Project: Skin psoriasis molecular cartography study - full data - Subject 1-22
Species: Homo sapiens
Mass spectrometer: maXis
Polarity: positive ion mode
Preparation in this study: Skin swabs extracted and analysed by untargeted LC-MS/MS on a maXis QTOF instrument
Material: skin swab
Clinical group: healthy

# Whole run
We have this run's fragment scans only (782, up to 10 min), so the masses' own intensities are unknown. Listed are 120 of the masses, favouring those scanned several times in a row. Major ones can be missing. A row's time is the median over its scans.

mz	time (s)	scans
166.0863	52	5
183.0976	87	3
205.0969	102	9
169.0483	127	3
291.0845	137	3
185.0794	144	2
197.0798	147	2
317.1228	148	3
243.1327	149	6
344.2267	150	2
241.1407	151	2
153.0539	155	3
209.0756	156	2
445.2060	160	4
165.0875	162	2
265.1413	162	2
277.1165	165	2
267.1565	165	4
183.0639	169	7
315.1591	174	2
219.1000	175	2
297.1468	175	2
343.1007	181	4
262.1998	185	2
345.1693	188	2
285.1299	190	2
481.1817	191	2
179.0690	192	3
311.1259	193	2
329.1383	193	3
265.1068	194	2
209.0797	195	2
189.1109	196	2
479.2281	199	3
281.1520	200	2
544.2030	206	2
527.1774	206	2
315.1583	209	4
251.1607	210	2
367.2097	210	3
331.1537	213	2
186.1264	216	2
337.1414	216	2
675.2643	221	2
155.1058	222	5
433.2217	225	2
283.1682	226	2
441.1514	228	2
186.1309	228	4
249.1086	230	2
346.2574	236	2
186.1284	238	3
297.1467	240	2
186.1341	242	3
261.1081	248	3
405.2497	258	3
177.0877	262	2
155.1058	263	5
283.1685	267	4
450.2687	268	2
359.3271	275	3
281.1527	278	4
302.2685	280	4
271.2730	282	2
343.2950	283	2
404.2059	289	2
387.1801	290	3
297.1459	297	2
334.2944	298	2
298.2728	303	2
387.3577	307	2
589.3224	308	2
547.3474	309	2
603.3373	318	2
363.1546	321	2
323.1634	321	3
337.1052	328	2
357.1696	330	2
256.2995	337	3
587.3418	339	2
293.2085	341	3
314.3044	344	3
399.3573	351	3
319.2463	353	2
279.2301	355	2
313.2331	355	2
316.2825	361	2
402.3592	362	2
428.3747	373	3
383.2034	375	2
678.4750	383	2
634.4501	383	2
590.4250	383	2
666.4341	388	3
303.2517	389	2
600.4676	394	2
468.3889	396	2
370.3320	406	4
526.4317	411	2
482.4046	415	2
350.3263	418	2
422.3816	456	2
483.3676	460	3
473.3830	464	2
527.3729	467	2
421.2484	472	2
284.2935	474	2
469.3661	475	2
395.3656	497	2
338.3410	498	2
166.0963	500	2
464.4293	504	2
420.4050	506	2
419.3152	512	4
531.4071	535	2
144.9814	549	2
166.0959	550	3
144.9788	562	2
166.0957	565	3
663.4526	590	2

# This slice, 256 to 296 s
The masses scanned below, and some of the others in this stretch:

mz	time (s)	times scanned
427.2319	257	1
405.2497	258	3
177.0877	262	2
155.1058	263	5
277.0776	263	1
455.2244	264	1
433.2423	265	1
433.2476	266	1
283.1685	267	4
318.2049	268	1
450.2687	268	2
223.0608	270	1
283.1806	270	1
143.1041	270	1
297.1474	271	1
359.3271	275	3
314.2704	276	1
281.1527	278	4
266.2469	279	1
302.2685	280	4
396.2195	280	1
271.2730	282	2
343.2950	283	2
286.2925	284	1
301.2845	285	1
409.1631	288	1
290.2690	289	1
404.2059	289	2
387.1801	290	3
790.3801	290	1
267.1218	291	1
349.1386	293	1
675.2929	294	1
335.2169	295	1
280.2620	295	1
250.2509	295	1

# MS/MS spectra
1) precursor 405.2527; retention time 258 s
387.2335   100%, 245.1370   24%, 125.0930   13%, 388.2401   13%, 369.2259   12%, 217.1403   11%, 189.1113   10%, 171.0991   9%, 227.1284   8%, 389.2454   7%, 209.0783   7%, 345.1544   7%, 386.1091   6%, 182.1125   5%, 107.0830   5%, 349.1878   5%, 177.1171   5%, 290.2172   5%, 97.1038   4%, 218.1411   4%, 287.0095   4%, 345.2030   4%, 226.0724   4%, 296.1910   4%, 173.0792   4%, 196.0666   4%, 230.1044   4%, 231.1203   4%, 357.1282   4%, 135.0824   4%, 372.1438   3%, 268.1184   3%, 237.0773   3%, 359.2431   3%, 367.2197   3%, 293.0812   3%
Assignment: Ion formula probably C26H33N2O2+. A better scan would help confirm this. Much of the strong signal is not assigned to this ion.

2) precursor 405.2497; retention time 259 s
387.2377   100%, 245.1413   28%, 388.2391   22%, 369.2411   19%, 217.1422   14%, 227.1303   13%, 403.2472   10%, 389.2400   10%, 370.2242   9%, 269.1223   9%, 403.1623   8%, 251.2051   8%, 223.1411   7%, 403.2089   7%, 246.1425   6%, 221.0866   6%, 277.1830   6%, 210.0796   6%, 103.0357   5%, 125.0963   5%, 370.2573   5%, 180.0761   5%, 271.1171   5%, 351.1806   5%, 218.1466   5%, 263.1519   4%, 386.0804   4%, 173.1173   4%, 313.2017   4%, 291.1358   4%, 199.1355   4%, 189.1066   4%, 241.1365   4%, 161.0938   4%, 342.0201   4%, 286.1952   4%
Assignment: Losses from the precursor: H2O to 387.2377. Ion formula probably C20H37O8+.

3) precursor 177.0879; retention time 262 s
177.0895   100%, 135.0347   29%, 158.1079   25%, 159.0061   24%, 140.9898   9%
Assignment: Ion formula C9H14NaO2+; adduct and structure open. Another ion of the same compound would help confirm this.

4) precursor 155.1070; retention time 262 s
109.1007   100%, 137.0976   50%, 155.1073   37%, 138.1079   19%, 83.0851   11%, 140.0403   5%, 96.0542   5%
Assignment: Losses from the precursor: H2O to 137.0976, CH2O2 to 109.1007. C9H15O2+; most likely C9H14O2 as [M+H]+. No structure assigned. A better scan would help confirm this.

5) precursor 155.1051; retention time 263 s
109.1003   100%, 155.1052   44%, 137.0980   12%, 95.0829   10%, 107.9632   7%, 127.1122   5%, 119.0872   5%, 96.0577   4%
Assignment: Losses from the precursor: CH2O2 to 109.1003. No formula scored well. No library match.

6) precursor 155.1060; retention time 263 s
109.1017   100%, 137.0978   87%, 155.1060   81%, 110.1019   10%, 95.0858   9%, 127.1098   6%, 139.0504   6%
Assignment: C9H15O2+; most likely C9H14O2 as [M+H]+. No structure assigned. A better scan would help confirm this.
Ranked candidates for C9H14O2 [M+H]+:
  4-methyl-2-propan-2-yl-2,3-dihydropyran-6-one, CC1=CC(=O)OC(C(C)C)C1: 0.34
  2-nonen-4-olide, CCCCCC1C=CC(=O)O1: 0.14
  2-butan-2-yl-2,3-dihydropyran-6-one, CCC(C)C1CC=CC(=O)O1: 0.03
  2-butyl-3-methyl-2H-furan-5-one, CCCCC1OC(=O)C=C1C: 0.03
  2-(3-methylcyclohexen-1-yl)acetic acid, CC1C=C(CC(=O)O)CCC1: 0.03
  not listed: 0.43

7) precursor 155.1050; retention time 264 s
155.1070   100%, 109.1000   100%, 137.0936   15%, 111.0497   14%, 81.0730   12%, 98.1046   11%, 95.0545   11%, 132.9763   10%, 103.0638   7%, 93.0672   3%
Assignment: Losses from the precursor: H2O to 137.0936, CH2O2 to 109.1000. No formula scored well. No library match.

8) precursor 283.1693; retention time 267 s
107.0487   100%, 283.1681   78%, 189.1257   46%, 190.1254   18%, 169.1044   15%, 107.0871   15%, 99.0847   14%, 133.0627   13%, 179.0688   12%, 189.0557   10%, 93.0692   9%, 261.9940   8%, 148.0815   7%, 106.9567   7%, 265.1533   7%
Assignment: Peaks explained: 107.0487 C7H7O+, 93.0692 C7H9+. Ion formula C19H23O2+; adduct and structure open.

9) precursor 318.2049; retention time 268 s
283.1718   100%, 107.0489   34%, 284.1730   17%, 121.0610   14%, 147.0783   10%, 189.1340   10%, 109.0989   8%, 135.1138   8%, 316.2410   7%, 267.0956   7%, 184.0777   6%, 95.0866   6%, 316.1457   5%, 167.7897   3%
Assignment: Ion formula C19H28NO3+; adduct and structure open. A better scan would help confirm this.

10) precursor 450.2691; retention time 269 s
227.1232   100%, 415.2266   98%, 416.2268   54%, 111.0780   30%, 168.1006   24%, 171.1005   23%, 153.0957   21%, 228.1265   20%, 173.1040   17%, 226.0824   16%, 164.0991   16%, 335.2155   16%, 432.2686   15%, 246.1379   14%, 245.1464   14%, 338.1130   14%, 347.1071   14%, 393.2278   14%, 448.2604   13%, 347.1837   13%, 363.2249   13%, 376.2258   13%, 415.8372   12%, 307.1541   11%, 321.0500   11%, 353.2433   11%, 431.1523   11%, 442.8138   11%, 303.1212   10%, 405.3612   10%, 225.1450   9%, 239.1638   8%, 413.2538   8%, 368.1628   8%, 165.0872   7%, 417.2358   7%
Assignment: Ion formula C21H40NO9+; adduct and structure open. A better scan would help confirm this.

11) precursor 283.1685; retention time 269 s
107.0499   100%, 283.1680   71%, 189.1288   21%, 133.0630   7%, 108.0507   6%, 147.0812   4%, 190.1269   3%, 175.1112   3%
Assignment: Ion formula C19H23O2+; adduct and structure open. A better scan would help confirm this.

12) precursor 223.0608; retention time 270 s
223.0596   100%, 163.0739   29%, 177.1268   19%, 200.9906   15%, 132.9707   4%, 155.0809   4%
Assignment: Ion formula probably C11H11O5+. A better scan would help confirm this.

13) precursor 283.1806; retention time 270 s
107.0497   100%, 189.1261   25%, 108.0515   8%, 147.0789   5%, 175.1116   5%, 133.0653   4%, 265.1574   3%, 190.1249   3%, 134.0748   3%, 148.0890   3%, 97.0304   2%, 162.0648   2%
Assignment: Fragments: 189.1261 C13H17O+, 175.1116 C12H15O+, 107.0497 C7H7O+. Ion formula probably C18H23N2O+.

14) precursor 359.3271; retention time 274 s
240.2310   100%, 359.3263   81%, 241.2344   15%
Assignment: [M]+ of C20H43N2O3; probably CCCCCCCCCCCC(=O)NCCC[N+](C)(C)CC(O)CO or a near isomer. Likely class: Fatty Acyls.

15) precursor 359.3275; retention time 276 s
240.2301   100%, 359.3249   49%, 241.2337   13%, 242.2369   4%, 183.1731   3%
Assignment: [M]+ of C20H43N2O3; probably CCCCCCCCCCCC(=O)NCCC[N+](C)(C)CC(O)CO or a near isomer. Likely class: Fatty Acyls.

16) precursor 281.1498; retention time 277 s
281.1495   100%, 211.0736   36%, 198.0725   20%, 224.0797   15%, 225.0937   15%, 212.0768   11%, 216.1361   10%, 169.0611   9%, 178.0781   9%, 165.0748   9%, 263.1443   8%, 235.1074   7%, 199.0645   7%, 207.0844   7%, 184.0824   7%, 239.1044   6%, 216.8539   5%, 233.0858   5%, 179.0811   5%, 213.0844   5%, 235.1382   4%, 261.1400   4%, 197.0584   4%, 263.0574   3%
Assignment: Losses from the precursor: C3H6 to 239.1044, C2H6O to 235.1074. No formula scored well. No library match.

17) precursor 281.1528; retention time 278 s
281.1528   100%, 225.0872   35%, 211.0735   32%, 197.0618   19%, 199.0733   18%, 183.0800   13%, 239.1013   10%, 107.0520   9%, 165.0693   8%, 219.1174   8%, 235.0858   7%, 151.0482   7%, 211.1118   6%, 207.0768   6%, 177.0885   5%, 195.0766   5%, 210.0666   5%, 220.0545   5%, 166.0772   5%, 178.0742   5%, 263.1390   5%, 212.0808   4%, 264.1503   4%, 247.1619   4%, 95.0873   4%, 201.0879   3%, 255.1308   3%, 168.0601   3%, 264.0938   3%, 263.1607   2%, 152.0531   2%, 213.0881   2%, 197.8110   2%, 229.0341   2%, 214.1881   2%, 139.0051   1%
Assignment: Ion formula C19H21O2+; adduct and structure open. A better scan would help confirm this.

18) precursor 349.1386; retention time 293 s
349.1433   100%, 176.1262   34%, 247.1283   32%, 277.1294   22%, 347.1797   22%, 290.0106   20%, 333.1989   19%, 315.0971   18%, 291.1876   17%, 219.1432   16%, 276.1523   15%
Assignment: Ion formula probably C20H22NaO4+. A better scan would help confirm this.

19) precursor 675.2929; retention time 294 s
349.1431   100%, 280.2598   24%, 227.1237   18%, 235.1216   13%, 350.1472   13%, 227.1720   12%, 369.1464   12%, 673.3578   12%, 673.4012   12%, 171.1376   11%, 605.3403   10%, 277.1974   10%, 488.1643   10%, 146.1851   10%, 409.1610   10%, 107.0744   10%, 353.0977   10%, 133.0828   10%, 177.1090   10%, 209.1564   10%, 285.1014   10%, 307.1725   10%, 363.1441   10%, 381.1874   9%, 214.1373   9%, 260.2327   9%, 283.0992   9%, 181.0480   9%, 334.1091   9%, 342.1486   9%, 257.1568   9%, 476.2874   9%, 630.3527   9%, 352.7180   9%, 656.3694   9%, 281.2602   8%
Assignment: Ion formula C40H44NaO8+; adduct and structure open. A better scan would help confirm this.

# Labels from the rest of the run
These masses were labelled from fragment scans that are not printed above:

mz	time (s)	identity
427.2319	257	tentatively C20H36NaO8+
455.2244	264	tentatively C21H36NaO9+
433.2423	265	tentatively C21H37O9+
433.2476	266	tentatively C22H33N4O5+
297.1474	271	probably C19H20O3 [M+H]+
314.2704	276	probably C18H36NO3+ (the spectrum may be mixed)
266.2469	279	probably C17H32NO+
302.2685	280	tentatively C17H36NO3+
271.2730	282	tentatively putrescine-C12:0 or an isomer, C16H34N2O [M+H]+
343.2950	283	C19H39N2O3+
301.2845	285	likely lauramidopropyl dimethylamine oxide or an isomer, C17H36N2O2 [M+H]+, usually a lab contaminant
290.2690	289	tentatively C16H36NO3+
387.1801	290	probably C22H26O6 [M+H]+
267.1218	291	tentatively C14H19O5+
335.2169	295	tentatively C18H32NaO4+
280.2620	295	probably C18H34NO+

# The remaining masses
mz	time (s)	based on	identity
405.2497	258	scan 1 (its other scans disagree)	tentatively C26H33N2O2+ (the spectrum may be mixed)
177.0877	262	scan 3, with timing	probably [M+Na]+ of the molecule that gives 155.1058 (C9H14O2)
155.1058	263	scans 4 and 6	probably C9H14O2 [M+H]+
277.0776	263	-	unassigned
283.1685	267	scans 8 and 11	probably C19H23O2+
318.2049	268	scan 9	probably C19H28NO3+
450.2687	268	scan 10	probably C21H40NO9+
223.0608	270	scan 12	tentatively C11H11O5+
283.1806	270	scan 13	tentatively C18H23N2O+
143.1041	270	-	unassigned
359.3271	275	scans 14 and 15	likely CCCCCCCCCCCC(=O)NCCC[N+](C)(C)CC(O)CO or an isomer, C20H43N2O3 [M]+, usually a lab contaminant
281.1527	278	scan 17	probably C19H21O2+
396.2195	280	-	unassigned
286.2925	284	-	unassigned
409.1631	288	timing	probably [M+Na]+ of the molecule that gives 387.1801 (C22H26O6)
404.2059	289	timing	probably [M+NH4]+ of the molecule that gives 387.1801 (C22H26O6)
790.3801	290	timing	probably [2M+NH4]+ of the molecule that gives 387.1801 (C22H26O6)
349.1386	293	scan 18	tentatively C20H22NaO4+
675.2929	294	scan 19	probably C40H44NaO8+
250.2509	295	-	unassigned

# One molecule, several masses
- At 263 s, 2 masses probably come from one molecule, C9H14O2: 155.1058 [M+H]+ and 177.0877 [M+Na]+.
- At 290 s, 4 masses probably come from one molecule, C22H26O6: 387.1801 [M+H]+, 409.1631 [M+Na]+, 404.2059 [M+NH4]+ and 790.3801 [2M+NH4]+.